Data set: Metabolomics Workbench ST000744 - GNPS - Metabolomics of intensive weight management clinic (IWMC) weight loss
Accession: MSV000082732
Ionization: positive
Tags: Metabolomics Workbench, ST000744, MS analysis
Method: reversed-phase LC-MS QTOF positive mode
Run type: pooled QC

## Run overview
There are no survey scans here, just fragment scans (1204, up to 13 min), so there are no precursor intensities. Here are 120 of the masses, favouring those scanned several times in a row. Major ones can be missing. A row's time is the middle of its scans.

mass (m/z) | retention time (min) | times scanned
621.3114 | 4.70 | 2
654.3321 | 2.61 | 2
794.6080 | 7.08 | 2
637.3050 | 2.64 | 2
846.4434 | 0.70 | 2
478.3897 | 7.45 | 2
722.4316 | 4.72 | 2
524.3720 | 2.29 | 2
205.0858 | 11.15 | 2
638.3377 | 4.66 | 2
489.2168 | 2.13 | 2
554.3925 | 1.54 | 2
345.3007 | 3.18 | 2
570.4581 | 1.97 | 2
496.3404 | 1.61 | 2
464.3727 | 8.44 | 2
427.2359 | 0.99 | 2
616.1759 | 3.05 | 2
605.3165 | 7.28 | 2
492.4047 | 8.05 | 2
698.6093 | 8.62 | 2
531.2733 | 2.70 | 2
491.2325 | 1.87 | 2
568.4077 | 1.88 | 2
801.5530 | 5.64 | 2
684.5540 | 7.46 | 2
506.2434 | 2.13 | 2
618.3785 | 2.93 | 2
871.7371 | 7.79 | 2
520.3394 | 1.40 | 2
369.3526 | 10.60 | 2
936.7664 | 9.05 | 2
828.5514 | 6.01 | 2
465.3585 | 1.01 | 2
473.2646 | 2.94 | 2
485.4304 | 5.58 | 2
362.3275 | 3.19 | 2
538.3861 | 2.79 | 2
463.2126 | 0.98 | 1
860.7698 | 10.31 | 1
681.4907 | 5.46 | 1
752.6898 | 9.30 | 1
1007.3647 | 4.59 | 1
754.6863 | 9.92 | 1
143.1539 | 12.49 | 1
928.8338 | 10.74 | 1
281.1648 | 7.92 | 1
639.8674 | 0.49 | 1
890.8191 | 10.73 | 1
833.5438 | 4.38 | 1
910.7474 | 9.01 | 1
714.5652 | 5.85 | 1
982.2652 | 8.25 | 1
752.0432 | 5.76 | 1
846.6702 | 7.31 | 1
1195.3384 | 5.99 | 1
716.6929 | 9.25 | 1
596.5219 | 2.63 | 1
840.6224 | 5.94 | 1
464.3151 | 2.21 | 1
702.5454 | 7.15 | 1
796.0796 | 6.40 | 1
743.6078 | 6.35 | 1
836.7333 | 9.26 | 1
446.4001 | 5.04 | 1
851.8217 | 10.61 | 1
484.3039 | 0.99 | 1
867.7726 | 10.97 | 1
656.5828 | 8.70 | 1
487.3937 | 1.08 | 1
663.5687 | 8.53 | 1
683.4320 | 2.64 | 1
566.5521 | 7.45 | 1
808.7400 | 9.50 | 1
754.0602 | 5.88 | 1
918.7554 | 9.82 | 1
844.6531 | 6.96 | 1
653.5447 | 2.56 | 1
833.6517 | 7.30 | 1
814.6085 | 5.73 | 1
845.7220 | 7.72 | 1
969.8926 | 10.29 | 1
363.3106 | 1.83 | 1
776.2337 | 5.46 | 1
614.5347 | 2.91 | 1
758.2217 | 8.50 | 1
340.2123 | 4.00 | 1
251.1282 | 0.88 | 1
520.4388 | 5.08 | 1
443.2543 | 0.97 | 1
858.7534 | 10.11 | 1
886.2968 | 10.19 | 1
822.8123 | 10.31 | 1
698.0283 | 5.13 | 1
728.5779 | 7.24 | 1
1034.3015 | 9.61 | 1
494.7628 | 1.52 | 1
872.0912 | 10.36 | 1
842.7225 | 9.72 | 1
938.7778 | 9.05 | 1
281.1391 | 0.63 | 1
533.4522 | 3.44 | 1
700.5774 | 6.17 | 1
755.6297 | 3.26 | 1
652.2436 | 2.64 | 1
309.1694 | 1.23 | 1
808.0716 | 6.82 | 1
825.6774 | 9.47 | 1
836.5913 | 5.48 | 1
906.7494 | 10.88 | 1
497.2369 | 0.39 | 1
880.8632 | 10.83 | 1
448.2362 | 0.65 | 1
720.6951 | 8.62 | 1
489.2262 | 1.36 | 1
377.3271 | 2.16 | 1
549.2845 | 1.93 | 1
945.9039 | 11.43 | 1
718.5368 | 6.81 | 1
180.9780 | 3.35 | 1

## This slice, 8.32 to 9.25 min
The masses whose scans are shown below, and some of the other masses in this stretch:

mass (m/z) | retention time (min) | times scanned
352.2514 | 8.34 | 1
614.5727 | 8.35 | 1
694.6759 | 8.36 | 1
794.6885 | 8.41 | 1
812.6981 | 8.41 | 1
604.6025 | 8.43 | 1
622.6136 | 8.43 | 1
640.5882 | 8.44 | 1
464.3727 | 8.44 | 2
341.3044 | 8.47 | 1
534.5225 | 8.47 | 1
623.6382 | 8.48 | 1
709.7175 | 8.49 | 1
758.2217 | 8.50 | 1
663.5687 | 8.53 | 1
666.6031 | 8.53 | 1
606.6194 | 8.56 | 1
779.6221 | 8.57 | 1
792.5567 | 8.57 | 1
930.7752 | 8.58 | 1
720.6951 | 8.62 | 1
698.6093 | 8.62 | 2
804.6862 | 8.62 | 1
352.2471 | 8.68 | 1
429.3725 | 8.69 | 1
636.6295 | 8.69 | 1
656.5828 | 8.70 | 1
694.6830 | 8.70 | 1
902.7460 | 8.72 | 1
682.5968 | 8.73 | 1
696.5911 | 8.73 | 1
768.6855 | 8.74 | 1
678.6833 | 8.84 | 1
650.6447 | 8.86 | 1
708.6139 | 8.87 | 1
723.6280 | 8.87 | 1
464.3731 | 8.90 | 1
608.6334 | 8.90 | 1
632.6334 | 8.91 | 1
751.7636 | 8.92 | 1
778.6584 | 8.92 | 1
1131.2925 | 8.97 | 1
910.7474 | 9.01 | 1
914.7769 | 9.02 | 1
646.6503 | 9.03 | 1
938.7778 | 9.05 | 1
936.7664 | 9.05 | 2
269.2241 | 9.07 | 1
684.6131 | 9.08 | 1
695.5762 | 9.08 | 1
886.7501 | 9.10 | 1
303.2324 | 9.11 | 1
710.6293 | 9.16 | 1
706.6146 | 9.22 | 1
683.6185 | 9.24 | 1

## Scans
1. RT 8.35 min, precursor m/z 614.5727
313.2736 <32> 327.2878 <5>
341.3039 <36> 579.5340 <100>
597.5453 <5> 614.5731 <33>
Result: Fragments are those of a diacylglycerol. Mass fits DG 16:0_18:0, C37H72O5, as [M+NH4]+.
Peaks: m/z 614.5731 C37H76NO5+ precursor; m/z 597.5453 C37H73O5+; m/z 579.5340 C37H71O4+; m/z 341.3039 C21H41O3+; m/z 327.2878 C20H39O3+; m/z 313.2736 C19H37O3+

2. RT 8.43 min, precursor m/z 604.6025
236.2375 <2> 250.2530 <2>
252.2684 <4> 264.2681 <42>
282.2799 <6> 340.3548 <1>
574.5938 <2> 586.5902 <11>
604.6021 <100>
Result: Composition C40H78NO2+; not identified further. Class: Sphingolipids.
Peaks: m/z 604.6021 C40H78NO2+ precursor; m/z 586.5902 C40H76NO+; m/z 264.2681 C18H34N+; m/z 252.2684 C17H34N+; m/z 236.2375 C16H30N+

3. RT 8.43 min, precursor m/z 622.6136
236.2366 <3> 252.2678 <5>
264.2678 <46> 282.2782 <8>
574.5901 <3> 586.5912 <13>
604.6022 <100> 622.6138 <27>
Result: Cer 18:1;O2/22:0, C40H79NO3, [M+H]+; ceramide by its class-specific fragments. Double-bond positions are not determined.
Peaks: m/z 622.6138 C40H80NO3+ precursor; m/z 604.6022 C40H78NO2+; m/z 586.5912 C40H76NO+; m/z 282.2782 C18H36NO+; m/z 264.2678 C18H34N+; m/z 252.2678 C17H34N+

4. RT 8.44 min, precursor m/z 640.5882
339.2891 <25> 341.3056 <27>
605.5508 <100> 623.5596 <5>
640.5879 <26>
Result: C39H78NO5+; most likely C39H74O5 as [M+NH4]+. No structure assigned. Class: Glycerolipids.
Peaks: m/z 640.5879 C39H78NO5+ precursor; m/z 623.5596 C39H75O5+; m/z 605.5508 C39H73O4+; m/z 341.3056 C21H41O3+; m/z 339.2891 C21H39O3+

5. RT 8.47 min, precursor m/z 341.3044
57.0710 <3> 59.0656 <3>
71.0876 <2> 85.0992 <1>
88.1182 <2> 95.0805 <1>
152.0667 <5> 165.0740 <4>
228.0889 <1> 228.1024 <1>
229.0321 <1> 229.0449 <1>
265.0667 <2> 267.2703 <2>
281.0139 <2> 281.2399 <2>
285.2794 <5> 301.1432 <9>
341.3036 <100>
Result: Best ion formula, uncertain: C21H41O3+. This scan alone may not settle the call.

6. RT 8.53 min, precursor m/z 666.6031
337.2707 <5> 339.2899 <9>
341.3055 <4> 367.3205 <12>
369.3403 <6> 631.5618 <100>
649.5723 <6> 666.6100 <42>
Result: C41H80NO5+; most likely C41H76O5 as [M+NH4]+. No structure assigned. Class: Glycerolipids.
Peaks: m/z 649.5723 C41H77O5+; m/z 631.5618 C41H75O4+; m/z 367.3205 C23H43O3+; m/z 339.2899 C21H39O3+

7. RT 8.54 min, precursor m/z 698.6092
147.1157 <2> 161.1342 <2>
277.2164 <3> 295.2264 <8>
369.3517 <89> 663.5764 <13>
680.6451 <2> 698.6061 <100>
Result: C45H80NO4+; most likely C45H76O4 as [M+NH4]+. No structure assigned. Class: Steroids and steroid derivatives.
Peaks: m/z 698.6061 C45H80NO4+ precursor; m/z 369.3517 C27H45+; m/z 295.2264 C18H31O3+

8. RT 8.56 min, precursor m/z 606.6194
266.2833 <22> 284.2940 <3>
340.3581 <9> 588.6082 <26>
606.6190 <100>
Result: Composition C40H80NO2+; not identified further. Class: Sphingolipids.
Structure candidates for C40H79NO2 [M+H]+, most likely first: N-[(E,2S,3R)-3-hydroxyoctadec-4-en-2-yl]docosanamide, CCCCCCCCCCCCCC=CC(O)C(C)NC(=O)CCCCCCCCCCCCCCCCCCCCC: 43%; CCCCCCCCCCCCCC=CC(O)CCNC(=O)CCCCCCCCCCCCCCCCCCCCC (in silico): 3%; CCCCCCCCCCCCCC=CCC(CO)NC(=O)CCCCCCCCCCCCCCCCCCCCC (in silico): 3%; none of these: 51%
Peaks: m/z 606.6190 C40H80NO2+ precursor; m/z 588.6082 C40H78NO+; m/z 340.3581 C22H46NO+; m/z 284.2940 C18H38NO+; m/z 266.2833 C18H36N+

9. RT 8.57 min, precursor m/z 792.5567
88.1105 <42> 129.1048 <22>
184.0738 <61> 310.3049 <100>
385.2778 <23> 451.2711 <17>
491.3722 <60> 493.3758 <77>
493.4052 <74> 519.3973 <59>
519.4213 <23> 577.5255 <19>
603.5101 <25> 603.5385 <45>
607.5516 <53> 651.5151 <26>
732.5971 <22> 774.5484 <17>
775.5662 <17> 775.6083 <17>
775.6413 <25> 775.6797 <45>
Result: Best ion formula, uncertain: C45H79NO8P+. Class: Glycerophospholipids.
Peaks: m/z 519.3973 C32H56O3P+; m/z 493.4052 C34H53O2+; m/z 493.3758 C29H51NO5+•; m/z 491.3722 C30H51O5+; m/z 184.0738 C5H15NO4P+

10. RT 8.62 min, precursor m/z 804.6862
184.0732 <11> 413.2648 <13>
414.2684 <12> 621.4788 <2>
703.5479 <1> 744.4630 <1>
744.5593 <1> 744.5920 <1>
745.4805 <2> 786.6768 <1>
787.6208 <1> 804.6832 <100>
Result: [M+H]+ of PC O-38:0, C46H94NO7P (rule-based lipid annotation).
Peaks: m/z 804.6832 C46H95NO7P+ precursor; m/z 413.2648 C19H42O7P+; m/z 184.0732 C5H15NO4P+

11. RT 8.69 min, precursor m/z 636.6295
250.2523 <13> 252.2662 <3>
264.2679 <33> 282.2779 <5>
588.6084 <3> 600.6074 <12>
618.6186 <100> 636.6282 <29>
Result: Lipid: Cer 41:1;O2 (C41H81NO3, [M+H]+).
Peaks: m/z 636.6282 C41H82NO3+ precursor; m/z 618.6186 C41H80NO2+; m/z 600.6074 C41H78NO+; m/z 282.2779 C18H36NO+; m/z 264.2679 C18H34N+; m/z 250.2523 C17H32N+

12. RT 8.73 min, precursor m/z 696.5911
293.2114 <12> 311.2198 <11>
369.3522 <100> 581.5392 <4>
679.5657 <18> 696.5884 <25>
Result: C45H78NO4+; most likely C45H74O4 as [M+NH4]+. No structure assigned. Class: Steroids and steroid derivatives.
Peaks: m/z 696.5884 C45H78NO4+ precursor; m/z 679.5657 C45H75O4+; m/z 369.3522 C27H45+; m/z 311.2198 C18H31O4+; m/z 293.2114 C18H29O3+

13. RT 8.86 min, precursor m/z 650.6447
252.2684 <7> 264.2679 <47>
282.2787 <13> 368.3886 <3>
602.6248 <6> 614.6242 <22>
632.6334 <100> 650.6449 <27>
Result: Level 3: Cer 18:1;O2/24:0 | C42H83NO3 | [M+H]+. Double-bond positions are not determined.
Peaks: m/z 650.6449 C42H84NO3+ precursor; m/z 632.6334 C42H82NO2+; m/z 614.6242 C42H80NO+; m/z 602.6248 C41H80NO+; m/z 282.2787 C18H36NO+; m/z 264.2679 C18H34N+; m/z 252.2684 C17H34N+

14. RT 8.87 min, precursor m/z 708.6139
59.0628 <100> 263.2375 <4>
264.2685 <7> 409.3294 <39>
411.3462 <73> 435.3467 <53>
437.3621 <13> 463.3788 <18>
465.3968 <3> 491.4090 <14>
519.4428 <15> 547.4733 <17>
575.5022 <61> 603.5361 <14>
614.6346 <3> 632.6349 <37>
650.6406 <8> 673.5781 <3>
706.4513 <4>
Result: Composition C43H82NO6+; not identified further. Class: Glycerolipids.
Peaks: m/z 575.5022 C37H67O4+; m/z 547.4733 C35H63O4+; m/z 491.4090 C31H55O4+; m/z 463.3788 C29H51O4+; m/z 437.3621 C27H49O4+; m/z 435.3467 C27H47O4+; m/z 411.3462 C25H47O4+; m/z 409.3294 C25H45O4+; m/z 264.2685 C18H34N+; m/z 263.2375 C18H31O+

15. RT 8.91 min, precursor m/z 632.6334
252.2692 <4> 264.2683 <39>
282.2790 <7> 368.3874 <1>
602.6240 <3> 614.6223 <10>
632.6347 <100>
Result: Comes out with scan 13, and together they fit one molecule, C42H83NO3, as [M+H]+ there and [M+H-H2O]+ here. That would make the ion C42H82NO2+.
Peaks: m/z 632.6347 C42H82NO2+ precursor; m/z 614.6223 C42H80NO+; m/z 602.6240 C41H80NO+; m/z 282.2790 C18H36NO+; m/z 264.2683 C18H34N+; m/z 252.2692 C17H34N+

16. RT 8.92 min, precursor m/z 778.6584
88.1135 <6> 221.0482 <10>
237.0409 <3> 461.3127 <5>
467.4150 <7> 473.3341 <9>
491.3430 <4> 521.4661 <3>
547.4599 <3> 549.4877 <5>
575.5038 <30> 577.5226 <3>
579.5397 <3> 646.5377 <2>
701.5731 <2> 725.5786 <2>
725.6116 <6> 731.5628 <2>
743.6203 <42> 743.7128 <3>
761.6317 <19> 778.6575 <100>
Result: Neutral losses: NH3 to 761.6317, H2O + NH3 to 743.6203.

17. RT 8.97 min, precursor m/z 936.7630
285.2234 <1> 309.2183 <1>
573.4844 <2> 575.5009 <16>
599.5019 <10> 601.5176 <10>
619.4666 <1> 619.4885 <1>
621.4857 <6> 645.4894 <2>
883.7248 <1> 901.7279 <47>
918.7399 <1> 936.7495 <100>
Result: Composition C57H103NNaO7+; not identified further. Another ion of the same compound would help confirm this.
Peaks: m/z 936.7495 C57H103NNaO7+ precursor; m/z 621.4857 C39H66NaO4+

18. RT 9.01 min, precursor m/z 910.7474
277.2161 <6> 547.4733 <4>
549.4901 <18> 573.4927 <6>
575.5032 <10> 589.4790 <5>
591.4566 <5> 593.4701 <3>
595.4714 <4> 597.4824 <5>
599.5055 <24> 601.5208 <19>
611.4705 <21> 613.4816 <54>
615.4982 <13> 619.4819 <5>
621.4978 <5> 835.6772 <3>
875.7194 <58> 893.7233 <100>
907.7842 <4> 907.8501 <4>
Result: C57H100NO7+; most likely C57H96O7 as [M+NH4]+. No structure assigned. Class: Glycerolipids.
Peaks: m/z 893.7233 C57H97O7+; m/z 615.4982 C39H67O5+; m/z 613.4816 C39H65O5+; m/z 601.5208 C42H67NO+•; m/z 595.4714 C39H63O4+; m/z 589.4790 C37H65O5+; m/z 575.5032 C37H67O4+; m/z 549.4901 C38H63NO+•; m/z 277.2161 C18H29O2+

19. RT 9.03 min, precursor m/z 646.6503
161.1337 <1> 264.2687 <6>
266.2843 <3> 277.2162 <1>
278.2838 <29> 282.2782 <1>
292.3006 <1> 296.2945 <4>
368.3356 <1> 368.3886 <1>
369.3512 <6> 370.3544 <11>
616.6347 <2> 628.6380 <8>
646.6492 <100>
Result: Composition C43H84NO2+; not identified further. Class: Sphingolipids.
Peaks: m/z 646.6492 C43H84NO2+ precursor; m/z 628.6380 C43H82NO+; m/z 616.6347 C42H82NO+; m/z 296.2945 C19H38NO+; m/z 278.2838 C19H36N+; m/z 266.2843 C18H36N+; m/z 264.2687 C18H34N+

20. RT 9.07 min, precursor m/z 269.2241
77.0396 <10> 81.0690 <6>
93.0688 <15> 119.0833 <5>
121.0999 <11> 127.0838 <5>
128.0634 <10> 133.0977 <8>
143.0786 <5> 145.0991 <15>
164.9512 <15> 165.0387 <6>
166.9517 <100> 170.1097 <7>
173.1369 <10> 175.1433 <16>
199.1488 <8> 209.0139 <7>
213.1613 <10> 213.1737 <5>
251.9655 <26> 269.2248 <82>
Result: Small ions: 93.0688 C7H9+, 81.0690 C6H9+.

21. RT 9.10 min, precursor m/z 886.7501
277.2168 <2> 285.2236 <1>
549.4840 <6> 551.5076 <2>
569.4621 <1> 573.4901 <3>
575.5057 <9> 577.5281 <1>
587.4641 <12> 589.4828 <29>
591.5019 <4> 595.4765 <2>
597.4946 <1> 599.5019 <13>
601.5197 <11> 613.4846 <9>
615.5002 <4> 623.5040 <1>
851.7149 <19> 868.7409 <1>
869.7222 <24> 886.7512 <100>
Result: Best ion formula, uncertain: C55H100NO7+.
Peaks: m/z 886.7512 C55H100NO7+ precursor; m/z 869.7222 C55H97O7+; m/z 601.5197 C39H69O4+; m/z 599.5019 C39H67O4+; m/z 589.4828 C37H65O5+; m/z 587.4641 C37H63O5+; m/z 549.4840 C35H65O4+; m/z 277.2168 C18H29O2+

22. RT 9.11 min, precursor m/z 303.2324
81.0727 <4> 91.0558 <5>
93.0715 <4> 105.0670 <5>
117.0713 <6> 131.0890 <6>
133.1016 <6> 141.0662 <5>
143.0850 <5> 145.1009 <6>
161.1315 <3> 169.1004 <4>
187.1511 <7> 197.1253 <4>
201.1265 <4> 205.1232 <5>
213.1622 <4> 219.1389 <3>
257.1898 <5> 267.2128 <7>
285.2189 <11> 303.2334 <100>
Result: Neutral losses: C2H6O to 257.1898. Small ions: 161.1315 C12H17+, 145.1009 C11H13+, 143.0850 C11H11+, 133.1016 C10H13+.

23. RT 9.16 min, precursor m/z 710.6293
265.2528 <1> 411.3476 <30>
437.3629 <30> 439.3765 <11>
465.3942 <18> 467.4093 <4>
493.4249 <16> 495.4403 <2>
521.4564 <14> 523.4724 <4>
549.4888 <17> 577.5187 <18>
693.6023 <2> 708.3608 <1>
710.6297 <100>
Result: Level 3: TG 40:1 | C43H80O6 | [M+NH4]+.
Peaks: m/z 710.6297 C43H84NO6+ precursor; m/z 693.6023 C43H81O6+; m/z 577.5187 C37H69O4+; m/z 549.4888 C35H65O4+; m/z 523.4724 C33H63O4+; m/z 521.4564 C33H61O4+; m/z 495.4403 C31H59O4+; m/z 493.4249 C31H57O4+; m/z 467.4093 C29H55O4+; m/z 465.3942 C29H53O4+; m/z 439.3765 C27H51O4+; m/z 437.3629 C27H49O4+; m/z 411.3476 C25H47O4+

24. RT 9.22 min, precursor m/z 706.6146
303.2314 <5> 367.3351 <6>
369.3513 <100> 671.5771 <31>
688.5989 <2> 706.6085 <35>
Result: Lipid CE 20:4;O (C47H76O3, [M+NH4]+); chains and positions are not fixed.
Peaks: m/z 706.6085 C47H80NO3+ precursor; m/z 671.5771 C47H75O2+; m/z 369.3513 C27H45+; m/z 367.3351 C27H43+; m/z 303.2314 C20H31O2+

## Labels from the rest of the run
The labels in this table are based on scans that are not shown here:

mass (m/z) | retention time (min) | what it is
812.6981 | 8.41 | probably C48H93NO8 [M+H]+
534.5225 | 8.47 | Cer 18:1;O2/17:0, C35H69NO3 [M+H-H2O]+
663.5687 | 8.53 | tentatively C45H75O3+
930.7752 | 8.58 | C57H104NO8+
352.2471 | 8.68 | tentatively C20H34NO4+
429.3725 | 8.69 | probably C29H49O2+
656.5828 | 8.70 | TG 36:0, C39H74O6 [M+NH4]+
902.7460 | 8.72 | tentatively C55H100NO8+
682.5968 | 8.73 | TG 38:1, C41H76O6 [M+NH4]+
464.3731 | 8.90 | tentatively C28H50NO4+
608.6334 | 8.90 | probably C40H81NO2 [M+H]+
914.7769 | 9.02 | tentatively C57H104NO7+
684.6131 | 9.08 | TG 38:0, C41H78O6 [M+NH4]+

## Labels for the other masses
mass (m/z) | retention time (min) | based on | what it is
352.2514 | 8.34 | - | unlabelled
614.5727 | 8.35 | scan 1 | DG 16:0_18:0, C37H72O5 [M+NH4]+
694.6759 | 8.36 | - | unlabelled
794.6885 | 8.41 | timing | probably [M+H-H2O]+ of the molecule that gives 812.6981 (C48H93NO8)
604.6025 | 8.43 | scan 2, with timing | probably [M+H-H2O]+ of the molecule that gives 622.6136 (Cer 18:1;O2/22:0)
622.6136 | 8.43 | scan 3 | Cer 18:1;O2/22:0, C40H79NO3 [M+H]+
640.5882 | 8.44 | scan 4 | probably C39H74O5 [M+NH4]+
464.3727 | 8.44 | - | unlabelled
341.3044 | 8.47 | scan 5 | tentatively C21H41O3+
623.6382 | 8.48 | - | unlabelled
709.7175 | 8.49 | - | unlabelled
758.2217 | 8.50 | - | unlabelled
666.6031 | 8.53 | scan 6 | probably C41H76O5 [M+NH4]+
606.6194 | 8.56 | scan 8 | C40H80NO2+
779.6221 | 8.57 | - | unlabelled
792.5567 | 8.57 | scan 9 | tentatively C45H79NO8P+
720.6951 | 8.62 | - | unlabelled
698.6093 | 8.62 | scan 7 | probably C45H76O4 [M+NH4]+
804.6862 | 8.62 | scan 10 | PC O-38:0, C46H94NO7P [M+H]+
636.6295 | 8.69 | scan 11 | Cer 41:1;O2, C41H81NO3 [M+H]+
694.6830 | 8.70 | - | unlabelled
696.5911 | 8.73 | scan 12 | probably C45H74O4 [M+NH4]+
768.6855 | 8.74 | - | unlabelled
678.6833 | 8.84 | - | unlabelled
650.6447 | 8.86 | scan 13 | Cer 18:1;O2/24:0, C42H83NO3 [M+H]+
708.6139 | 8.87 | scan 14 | C43H82NO6+
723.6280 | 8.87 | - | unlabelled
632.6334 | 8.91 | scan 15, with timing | probably [M+H-H2O]+ of the molecule that gives 650.6447 (Cer 18:1;O2/24:0)
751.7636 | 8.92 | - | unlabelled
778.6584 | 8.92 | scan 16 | unlabelled
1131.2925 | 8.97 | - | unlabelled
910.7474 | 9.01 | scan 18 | probably C57H96O7 [M+NH4]+
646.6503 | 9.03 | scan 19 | C43H84NO2+
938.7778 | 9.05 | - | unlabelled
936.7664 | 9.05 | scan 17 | probably C57H103NNaO7+
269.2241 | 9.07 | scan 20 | unlabelled
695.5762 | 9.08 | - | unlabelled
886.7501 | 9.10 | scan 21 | tentatively C55H100NO7+
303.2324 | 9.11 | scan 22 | unlabelled
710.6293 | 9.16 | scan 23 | TG 40:1, C43H80O6 [M+NH4]+
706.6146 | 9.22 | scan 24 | CE 20:4;O, C47H76O3 [M+NH4]+
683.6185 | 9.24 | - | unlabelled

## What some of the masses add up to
- At 8.41 min, 2 masses probably come from one molecule, C48H93NO8: 812.6981 [M+H]+ and 794.6885 [M+H-H2O]+.
- At 8.43 min, 2 masses probably come from one molecule, Cer 18:1;O2/22:0 (C40H79NO3): 622.6136 [M+H]+ and 604.6025 [M+H-H2O]+.
- At 8.86 min, 2 masses probably come from one molecule, Cer 18:1;O2/24:0 (C42H83NO3): 650.6447 [M+H]+ and 632.6334 [M+H-H2O]+.